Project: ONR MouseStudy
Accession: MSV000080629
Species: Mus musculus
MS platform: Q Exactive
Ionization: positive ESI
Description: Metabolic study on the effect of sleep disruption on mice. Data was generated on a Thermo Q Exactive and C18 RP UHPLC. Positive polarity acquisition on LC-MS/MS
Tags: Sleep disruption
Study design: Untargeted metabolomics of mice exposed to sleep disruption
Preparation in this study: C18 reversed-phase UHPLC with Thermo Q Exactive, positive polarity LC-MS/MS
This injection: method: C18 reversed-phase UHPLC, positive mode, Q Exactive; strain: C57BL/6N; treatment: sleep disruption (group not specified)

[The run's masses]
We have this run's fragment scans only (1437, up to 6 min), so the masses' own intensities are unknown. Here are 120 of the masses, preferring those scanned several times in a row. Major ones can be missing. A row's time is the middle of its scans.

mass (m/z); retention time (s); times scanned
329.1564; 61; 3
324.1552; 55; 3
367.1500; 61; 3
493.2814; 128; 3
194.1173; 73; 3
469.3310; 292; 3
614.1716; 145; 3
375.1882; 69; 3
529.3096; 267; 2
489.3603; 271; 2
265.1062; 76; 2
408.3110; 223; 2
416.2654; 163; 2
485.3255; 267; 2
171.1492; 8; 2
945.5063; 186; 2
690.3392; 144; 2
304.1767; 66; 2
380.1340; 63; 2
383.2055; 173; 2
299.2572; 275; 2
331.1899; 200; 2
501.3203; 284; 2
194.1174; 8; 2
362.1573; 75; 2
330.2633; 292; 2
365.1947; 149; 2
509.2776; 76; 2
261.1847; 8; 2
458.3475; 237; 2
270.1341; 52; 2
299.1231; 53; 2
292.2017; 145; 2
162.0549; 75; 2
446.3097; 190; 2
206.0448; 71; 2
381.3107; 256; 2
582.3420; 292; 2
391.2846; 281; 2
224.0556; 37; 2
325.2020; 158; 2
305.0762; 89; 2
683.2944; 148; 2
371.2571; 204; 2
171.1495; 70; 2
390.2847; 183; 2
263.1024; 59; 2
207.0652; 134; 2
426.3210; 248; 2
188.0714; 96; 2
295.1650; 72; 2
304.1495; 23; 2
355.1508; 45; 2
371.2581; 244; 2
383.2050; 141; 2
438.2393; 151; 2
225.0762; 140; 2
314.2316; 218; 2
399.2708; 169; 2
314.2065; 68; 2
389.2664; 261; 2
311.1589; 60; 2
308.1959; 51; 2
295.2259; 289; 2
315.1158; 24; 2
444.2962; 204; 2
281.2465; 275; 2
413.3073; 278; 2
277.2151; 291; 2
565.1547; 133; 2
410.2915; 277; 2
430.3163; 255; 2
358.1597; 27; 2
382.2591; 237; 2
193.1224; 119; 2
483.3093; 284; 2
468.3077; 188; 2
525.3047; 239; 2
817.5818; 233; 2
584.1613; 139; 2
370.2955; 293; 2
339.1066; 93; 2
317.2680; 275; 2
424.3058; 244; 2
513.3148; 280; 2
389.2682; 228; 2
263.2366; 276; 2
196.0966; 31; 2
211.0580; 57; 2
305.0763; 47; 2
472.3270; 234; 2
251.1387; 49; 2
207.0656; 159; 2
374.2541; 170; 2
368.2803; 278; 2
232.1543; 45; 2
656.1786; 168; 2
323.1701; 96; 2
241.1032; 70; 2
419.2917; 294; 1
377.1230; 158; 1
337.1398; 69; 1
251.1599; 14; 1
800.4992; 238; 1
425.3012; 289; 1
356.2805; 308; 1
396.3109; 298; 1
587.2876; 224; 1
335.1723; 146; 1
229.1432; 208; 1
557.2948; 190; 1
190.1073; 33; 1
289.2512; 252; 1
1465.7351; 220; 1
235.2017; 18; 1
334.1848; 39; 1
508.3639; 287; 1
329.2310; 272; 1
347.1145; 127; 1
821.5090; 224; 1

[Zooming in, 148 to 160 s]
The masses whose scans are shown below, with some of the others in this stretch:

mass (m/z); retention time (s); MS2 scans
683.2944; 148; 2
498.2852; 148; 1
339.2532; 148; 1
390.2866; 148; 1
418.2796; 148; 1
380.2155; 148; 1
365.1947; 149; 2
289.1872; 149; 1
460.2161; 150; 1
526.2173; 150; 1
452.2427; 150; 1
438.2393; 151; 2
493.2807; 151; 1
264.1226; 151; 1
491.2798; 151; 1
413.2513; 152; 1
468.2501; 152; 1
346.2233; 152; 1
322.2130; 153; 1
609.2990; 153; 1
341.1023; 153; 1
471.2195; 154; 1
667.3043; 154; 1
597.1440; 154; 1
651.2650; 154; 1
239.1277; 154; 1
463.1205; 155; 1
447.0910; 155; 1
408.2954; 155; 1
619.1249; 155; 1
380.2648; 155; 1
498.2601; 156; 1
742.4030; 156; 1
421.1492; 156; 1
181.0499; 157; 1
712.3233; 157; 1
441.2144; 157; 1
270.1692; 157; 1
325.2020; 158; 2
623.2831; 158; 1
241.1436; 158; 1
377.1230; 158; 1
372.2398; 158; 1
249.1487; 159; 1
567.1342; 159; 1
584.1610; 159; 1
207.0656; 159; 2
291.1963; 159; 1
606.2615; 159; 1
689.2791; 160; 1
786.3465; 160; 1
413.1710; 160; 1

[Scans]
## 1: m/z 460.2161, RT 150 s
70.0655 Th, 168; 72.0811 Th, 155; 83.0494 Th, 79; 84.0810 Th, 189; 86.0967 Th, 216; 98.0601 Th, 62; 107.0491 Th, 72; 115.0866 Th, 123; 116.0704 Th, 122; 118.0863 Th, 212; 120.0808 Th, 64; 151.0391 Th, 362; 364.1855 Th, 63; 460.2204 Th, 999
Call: Best ion formula, uncertain: C21H34NO10+. A better scan would help confirm this. Estimated probability 0.66.

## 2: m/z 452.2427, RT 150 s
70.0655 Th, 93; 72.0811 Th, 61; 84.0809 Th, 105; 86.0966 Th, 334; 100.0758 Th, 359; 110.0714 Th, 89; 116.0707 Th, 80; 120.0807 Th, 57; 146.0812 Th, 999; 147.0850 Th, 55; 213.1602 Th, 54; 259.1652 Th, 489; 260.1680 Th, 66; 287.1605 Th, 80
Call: Likely formula C22H33N3O7 ([M+H]+, ion C22H34N3O7+). Estimated probability 0.89. Class: Carboxylic acids and derivatives.

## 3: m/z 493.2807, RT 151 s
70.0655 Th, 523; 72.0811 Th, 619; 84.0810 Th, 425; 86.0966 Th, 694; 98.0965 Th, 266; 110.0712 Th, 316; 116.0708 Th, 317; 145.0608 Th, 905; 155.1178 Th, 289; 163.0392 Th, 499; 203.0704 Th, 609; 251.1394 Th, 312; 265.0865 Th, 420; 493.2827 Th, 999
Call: Best ion formula, uncertain: C28H37N4O4+. The call may need more than this one scan. Estimated probability 0.72.
Chance of each structure for C28H36N4O4 [M+H]+:
- O=C1C2c3cc(ccc3OC2c2ccc(O)cc2)C2CC(O)=NCCCN1CCCCNCCCN2 (26%)
- O=C1CC2NCCCNCCCCN(CCCN1)C(=O)C=Cc1ccc(O)c(c1)Oc1ccc2cc1 (6%)
- O=C1CC2NCCCNCCCCN(CCCN1)C(=O)C1c3c(cccc32)OC1c1ccc(O)cc1 (4%)
- not listed (64%)

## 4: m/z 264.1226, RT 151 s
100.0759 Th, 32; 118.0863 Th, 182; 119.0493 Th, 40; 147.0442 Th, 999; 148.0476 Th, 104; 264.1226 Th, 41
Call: Likely formula C14H17NO4 ([M+H]+, ion C14H18NO4+). Estimated probability 0.73.
Chance of each structure for C14H17NO4 [M+H]+:
- CN(CCCC(=O)O)C(=O)C=Cc1ccc(O)cc1 (24%)
- not listed (76%)

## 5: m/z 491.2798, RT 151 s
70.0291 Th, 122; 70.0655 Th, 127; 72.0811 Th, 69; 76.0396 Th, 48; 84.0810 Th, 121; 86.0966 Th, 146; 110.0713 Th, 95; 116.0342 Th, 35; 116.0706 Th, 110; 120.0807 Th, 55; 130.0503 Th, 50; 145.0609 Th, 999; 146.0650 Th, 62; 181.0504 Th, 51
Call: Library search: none. Formula: undetermined. Small ions: 145.0609 C5H9N2O3+, 86.0966 C5H12N+, 84.0810 C5H10N+, 70.0655 C4H8N+, 70.0291 C3H4NO+.

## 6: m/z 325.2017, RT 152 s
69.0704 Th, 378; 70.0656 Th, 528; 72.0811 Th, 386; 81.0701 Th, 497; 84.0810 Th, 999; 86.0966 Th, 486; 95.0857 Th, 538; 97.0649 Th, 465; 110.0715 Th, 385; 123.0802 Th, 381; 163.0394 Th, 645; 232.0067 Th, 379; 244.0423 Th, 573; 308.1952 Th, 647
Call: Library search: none. Formula: undetermined. Small ions: 95.0857 C7H11+, 86.0966 C5H12N+, 84.0810 C5H10N+, 81.0701 C6H9+, 70.0656 C4H8N+. Possible markers: 86.0966 (leucine or isoleucine immonium), 84.0810 (lysine or pipecolate immonium), 70.0656 (proline immonium).

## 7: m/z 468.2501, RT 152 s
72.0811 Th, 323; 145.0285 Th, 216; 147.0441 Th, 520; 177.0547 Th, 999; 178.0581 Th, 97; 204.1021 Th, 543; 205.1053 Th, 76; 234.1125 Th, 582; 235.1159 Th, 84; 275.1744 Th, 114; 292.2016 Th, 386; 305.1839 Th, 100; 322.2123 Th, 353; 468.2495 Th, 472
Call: Tentatively COc1cc(C=CC(=O)NCCCCNCCCNC(=O)C=Cc2ccc(O)cc2)ccc1O or a related isomer (C26H33N3O5, [M+H]+). Estimated probability 0.52.
Chance of each structure for C26H33N3O5 [M+H]+:
- COc1cc(C=CC(=O)NCCCCNCCCNC(=O)C=Cc2ccc(O)cc2)ccc1O (4%)
- COc1cc(C=CC(=O)NCCCN(CCCCN)C(=O)C=Cc2ccc(O)cc2)ccc1O (4%)
- COc1cc(C=CC(=O)NCCCNCCCCNC(=O)C=Cc2ccc(O)cc2)ccc1O (3%)
- COc1cc(C=CC(=O)N(CCCCN)CCCNC(=O)C=Cc2ccc(O)cc2)ccc1O (3%)
- not listed (86%)

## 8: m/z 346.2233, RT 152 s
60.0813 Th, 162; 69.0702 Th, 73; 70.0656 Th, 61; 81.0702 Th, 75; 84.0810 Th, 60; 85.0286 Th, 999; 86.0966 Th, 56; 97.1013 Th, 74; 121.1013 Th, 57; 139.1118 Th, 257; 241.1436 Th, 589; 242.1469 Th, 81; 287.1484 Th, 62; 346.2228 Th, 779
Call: Fragments are those of a acylcarnitine. Mass fits CAR 10:1;O2, C17H31NO6, as [M+H]+.

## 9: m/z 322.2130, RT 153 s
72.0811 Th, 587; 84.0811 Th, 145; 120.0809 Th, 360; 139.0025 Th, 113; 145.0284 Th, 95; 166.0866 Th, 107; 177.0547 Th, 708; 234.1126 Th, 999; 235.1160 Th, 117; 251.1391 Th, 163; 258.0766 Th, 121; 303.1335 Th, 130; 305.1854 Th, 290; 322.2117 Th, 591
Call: Ion formula C17H28N3O3+; adduct and structure open. Estimated probability 1.00.

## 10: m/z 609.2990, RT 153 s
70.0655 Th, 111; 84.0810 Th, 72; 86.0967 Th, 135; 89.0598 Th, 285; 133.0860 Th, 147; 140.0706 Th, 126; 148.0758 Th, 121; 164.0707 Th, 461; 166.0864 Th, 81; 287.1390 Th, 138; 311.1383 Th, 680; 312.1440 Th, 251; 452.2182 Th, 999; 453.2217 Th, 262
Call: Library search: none. Formula: undetermined. Small ions: 89.0598 C4H9O2+, 86.0967 C5H12N+, 84.0810 C5H10N+, 70.0655 C4H8N+. Possible markers: 89.0598 (polyethylene glycol unit).

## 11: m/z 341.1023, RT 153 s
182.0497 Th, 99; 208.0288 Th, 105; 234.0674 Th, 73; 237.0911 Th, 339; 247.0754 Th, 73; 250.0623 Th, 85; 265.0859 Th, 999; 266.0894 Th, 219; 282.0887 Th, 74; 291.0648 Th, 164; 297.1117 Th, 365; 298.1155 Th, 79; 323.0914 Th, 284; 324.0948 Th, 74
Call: Likely formula C19H16O6 ([M+H]+, ion C19H17O6+). Estimated probability 0.96.

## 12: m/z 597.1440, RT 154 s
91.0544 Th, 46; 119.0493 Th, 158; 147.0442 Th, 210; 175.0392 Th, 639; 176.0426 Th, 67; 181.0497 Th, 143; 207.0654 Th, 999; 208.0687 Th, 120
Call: Best ion formula, uncertain: C26H29O16+. Estimated probability 0.79. Class: Organooxygen compounds.

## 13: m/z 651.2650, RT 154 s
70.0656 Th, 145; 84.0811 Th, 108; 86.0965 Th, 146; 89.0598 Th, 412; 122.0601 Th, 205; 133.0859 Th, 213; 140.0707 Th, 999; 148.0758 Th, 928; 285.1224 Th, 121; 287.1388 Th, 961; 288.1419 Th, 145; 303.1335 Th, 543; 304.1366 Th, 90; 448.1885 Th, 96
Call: Best ion formula, uncertain: C33H39N4O10+. Estimated probability 0.54.

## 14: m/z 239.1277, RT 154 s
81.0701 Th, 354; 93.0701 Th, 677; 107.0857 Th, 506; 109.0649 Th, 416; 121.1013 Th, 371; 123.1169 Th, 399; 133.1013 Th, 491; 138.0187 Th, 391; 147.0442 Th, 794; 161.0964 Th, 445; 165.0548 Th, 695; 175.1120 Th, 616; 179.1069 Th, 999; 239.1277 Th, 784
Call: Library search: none. Formula: undetermined. Precursor loses C2H4O2 to 179.1069, CH2O2 + H2O to 175.1120, C5H8O4 to 107.0857, C6H10O4 to 93.0701. Small ions: 133.1013 C10H13+, 123.1169 C9H15+, 107.0857 C8H11+, 93.0701 C7H9+, 81.0701 C6H9+.

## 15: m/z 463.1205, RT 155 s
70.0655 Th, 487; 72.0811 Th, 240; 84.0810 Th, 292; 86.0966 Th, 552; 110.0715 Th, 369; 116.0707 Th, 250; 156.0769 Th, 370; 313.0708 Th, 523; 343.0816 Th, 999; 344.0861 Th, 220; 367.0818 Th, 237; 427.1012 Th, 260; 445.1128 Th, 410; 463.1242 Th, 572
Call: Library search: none. Formula: undetermined. Precursor loses 2 H2O to 427.1012. Small ions: 116.0707 C5H10NO2+, 86.0966 C5H12N+, 84.0810 C5H10N+, 72.0811 C4H10N+, 70.0655 C4H8N+. Possible markers: 86.0966 (leucine or isoleucine immonium), 84.0810 (lysine or pipecolate immonium), 70.0655 (proline immonium).

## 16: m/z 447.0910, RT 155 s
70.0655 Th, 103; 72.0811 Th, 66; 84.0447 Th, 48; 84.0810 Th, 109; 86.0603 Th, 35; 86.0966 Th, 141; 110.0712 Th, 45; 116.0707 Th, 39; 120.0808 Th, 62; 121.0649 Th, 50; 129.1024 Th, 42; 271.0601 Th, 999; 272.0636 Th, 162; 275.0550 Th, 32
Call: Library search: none. Ranked ion formulas (unconfirmed): C15H20N4O10P+, score 0.18. Precursor loses C6H8O6 to 271.0601. Small ions: 120.0808 C8H10N+, 86.0966 C5H12N+, 84.0810 C5H10N+, 72.0811 C4H10N+, 70.0655 C4H8N+.

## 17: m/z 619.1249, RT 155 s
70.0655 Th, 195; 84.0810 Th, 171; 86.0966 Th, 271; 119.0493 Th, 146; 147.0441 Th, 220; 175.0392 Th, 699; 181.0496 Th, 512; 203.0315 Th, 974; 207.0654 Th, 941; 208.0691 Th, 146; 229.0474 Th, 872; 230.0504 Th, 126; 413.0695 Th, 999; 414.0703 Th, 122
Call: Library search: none. Formula: undetermined. Small ions: 86.0966 C5H12N+, 84.0810 C5H10N+, 70.0655 C4H8N+. Possible markers: 86.0966 (leucine or isoleucine immonium), 84.0810 (lysine or pipecolate immonium), 70.0655 (proline immonium).

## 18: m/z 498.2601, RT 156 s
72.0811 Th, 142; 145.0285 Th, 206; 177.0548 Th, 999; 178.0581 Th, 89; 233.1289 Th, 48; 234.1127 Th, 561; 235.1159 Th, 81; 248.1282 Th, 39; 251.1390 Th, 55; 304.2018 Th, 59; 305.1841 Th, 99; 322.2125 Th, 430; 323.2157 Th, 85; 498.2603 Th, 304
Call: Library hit: Di-feruloyl-spermidine; C27H35N3O6; [M+H]+; COc1cc(C=CC(=O)NCCCCNCCCNC(=O)C=Cc2ccc(O)c(OC)c2)ccc1O. Regioisomers cannot be ruled out by MS2.

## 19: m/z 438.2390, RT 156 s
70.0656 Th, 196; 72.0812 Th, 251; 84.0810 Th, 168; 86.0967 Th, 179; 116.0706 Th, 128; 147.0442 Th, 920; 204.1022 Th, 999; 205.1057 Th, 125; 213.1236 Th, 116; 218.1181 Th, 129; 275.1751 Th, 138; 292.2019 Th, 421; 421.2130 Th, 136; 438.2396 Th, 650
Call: Ion formula C25H32N3O4+; adduct and structure open. Estimated probability 1.00.

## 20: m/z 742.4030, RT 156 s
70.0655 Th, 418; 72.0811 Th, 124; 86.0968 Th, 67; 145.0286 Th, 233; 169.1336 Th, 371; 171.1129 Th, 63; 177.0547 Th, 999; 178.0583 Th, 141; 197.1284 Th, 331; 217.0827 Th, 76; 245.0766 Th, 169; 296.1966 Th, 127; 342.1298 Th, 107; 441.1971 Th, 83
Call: Likely formula C33H55N7O12 ([M+H]+, ion C33H56N7O12+). Estimated probability 0.92.

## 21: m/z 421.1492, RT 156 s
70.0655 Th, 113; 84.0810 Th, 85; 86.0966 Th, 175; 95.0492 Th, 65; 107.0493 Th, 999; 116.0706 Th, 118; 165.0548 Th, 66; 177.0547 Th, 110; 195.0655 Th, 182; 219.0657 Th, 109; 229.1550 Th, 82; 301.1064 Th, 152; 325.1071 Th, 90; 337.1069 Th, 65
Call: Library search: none. Formula: undetermined. Small ions: 116.0706 C5H10NO2+, 86.0966 C5H12N+, 84.0810 C5H10N+, 70.0655 C4H8N+. Possible markers: 86.0966 (leucine or isoleucine immonium).

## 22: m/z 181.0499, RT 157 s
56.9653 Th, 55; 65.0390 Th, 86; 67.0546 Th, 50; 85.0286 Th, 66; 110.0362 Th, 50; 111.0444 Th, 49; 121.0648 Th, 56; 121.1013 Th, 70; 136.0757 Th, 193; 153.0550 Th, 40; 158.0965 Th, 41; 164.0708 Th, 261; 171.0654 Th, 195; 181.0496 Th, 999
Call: Ion formula C9H9O4+; adduct and structure open.

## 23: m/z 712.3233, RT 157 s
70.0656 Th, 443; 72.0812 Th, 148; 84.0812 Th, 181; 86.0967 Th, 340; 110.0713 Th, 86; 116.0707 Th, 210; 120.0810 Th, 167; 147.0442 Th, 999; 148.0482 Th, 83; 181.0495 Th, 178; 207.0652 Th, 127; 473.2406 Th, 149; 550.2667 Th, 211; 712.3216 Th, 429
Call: Likely formula C30H51N5O11S ([M+Na]+, ion C30H51N5NaO11S+). This ion alone may not settle the call. Estimated probability 0.78.

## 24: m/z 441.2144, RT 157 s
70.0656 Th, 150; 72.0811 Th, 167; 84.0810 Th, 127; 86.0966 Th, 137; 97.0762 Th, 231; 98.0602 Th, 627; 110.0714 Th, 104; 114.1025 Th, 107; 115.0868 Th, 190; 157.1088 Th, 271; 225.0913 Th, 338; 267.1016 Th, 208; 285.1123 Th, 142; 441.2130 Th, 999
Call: Likely formula C23H28N4O5 ([M+H]+, ion C23H29N4O5+). Estimated probability 0.75.
Chance of each structure for C23H28N4O5 [M+H]+:
- N=C(N)NCCCCNC(=O)C1c2cc(CCC(=O)O)ccc2OC1c1ccc(O)cc1 (in silico) (13%)
- N=C(N)NCCCCNC(=O)C1C(c2ccc(O)cc2)C(C(=O)O)C1c1ccc(O)cc1 (in silico) (3%)
- not listed (84%)

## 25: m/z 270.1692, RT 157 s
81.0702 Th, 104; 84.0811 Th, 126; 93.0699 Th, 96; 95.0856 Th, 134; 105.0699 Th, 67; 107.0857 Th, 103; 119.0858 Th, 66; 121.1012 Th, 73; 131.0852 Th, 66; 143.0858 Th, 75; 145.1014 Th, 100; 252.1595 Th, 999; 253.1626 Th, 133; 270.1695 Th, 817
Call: Ion formula C14H24NO4+; adduct and structure open. Estimated probability 0.99.

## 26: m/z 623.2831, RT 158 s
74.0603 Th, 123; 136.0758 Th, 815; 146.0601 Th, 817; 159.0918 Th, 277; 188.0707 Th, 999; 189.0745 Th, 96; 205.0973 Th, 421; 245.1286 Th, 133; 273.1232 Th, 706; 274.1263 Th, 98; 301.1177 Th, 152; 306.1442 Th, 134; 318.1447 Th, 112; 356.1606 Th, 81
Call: Best ion formula, uncertain: C31H39N6O8+. Estimated probability 0.76.

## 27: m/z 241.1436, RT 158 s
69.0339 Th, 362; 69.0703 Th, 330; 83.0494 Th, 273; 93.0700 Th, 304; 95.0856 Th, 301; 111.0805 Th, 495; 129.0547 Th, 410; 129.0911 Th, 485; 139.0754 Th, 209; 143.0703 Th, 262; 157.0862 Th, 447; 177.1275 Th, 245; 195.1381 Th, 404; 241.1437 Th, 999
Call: Likely formula C13H20O4 ([M+H]+, ion C13H21O4+). Estimated probability 0.90.

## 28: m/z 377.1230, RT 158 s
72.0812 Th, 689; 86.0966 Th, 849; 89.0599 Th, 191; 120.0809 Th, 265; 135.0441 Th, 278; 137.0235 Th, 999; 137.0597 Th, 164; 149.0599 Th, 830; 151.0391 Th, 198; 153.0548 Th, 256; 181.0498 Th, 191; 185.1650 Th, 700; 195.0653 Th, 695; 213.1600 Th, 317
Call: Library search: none. Formula: undetermined. Small ions: 153.0548 C8H9O3+, 120.0809 C8H10N+, 89.0599 C4H9O2+, 86.0966 C5H12N+, 72.0812 C4H10N+. Possible markers: 120.0809 (phenylalanine immonium), 89.0599 (polyethylene glycol unit), 86.0966 (leucine or isoleucine immonium).

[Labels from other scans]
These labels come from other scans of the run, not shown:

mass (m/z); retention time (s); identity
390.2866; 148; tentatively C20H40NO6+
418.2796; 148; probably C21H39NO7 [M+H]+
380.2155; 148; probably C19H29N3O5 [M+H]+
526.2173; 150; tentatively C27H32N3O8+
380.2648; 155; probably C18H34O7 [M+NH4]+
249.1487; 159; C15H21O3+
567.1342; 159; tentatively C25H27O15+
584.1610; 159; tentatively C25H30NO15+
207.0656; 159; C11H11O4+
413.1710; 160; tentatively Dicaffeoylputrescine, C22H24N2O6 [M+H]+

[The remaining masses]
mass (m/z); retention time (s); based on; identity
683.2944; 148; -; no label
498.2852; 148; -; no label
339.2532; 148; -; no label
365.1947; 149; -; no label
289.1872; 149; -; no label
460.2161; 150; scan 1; tentatively C21H34NO10+
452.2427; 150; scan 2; probably C22H33N3O7 [M+H]+
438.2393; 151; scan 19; C25H32N3O4+
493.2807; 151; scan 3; tentatively C28H37N4O4+
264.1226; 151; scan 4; probably C14H17NO4 [M+H]+
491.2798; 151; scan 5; no label
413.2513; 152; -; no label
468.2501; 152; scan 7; tentatively COc1cc(C=CC(=O)NCCCCNCCCNC(=O)C=Cc2ccc(O)cc2)ccc1O or an isomer, C26H33N3O5 [M+H]+
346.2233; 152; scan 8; CAR 10:1;O2, C17H31NO6 [M+H]+
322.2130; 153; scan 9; C17H28N3O3+
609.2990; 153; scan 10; no label
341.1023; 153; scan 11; probably C19H16O6 [M+H]+
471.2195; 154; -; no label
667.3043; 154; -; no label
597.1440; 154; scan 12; tentatively C26H29O16+
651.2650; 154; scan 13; tentatively C33H39N4O10+
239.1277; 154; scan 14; no label
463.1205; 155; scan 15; no label
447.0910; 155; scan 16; no label
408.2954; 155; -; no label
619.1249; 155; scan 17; no label
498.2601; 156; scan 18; putatively Di-feruloyl-spermidine, C27H35N3O6 [M+H]+
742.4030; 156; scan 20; probably C33H55N7O12 [M+H]+
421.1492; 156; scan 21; no label
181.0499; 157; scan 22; probably C9H9O4+
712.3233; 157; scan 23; probably C30H51N5O11S [M+Na]+
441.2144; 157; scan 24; probably C23H28N4O5 [M+H]+
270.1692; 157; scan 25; C14H24NO4+
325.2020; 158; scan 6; no label
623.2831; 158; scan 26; tentatively C31H39N6O8+
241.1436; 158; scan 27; probably C13H20O4 [M+H]+
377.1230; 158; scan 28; no label
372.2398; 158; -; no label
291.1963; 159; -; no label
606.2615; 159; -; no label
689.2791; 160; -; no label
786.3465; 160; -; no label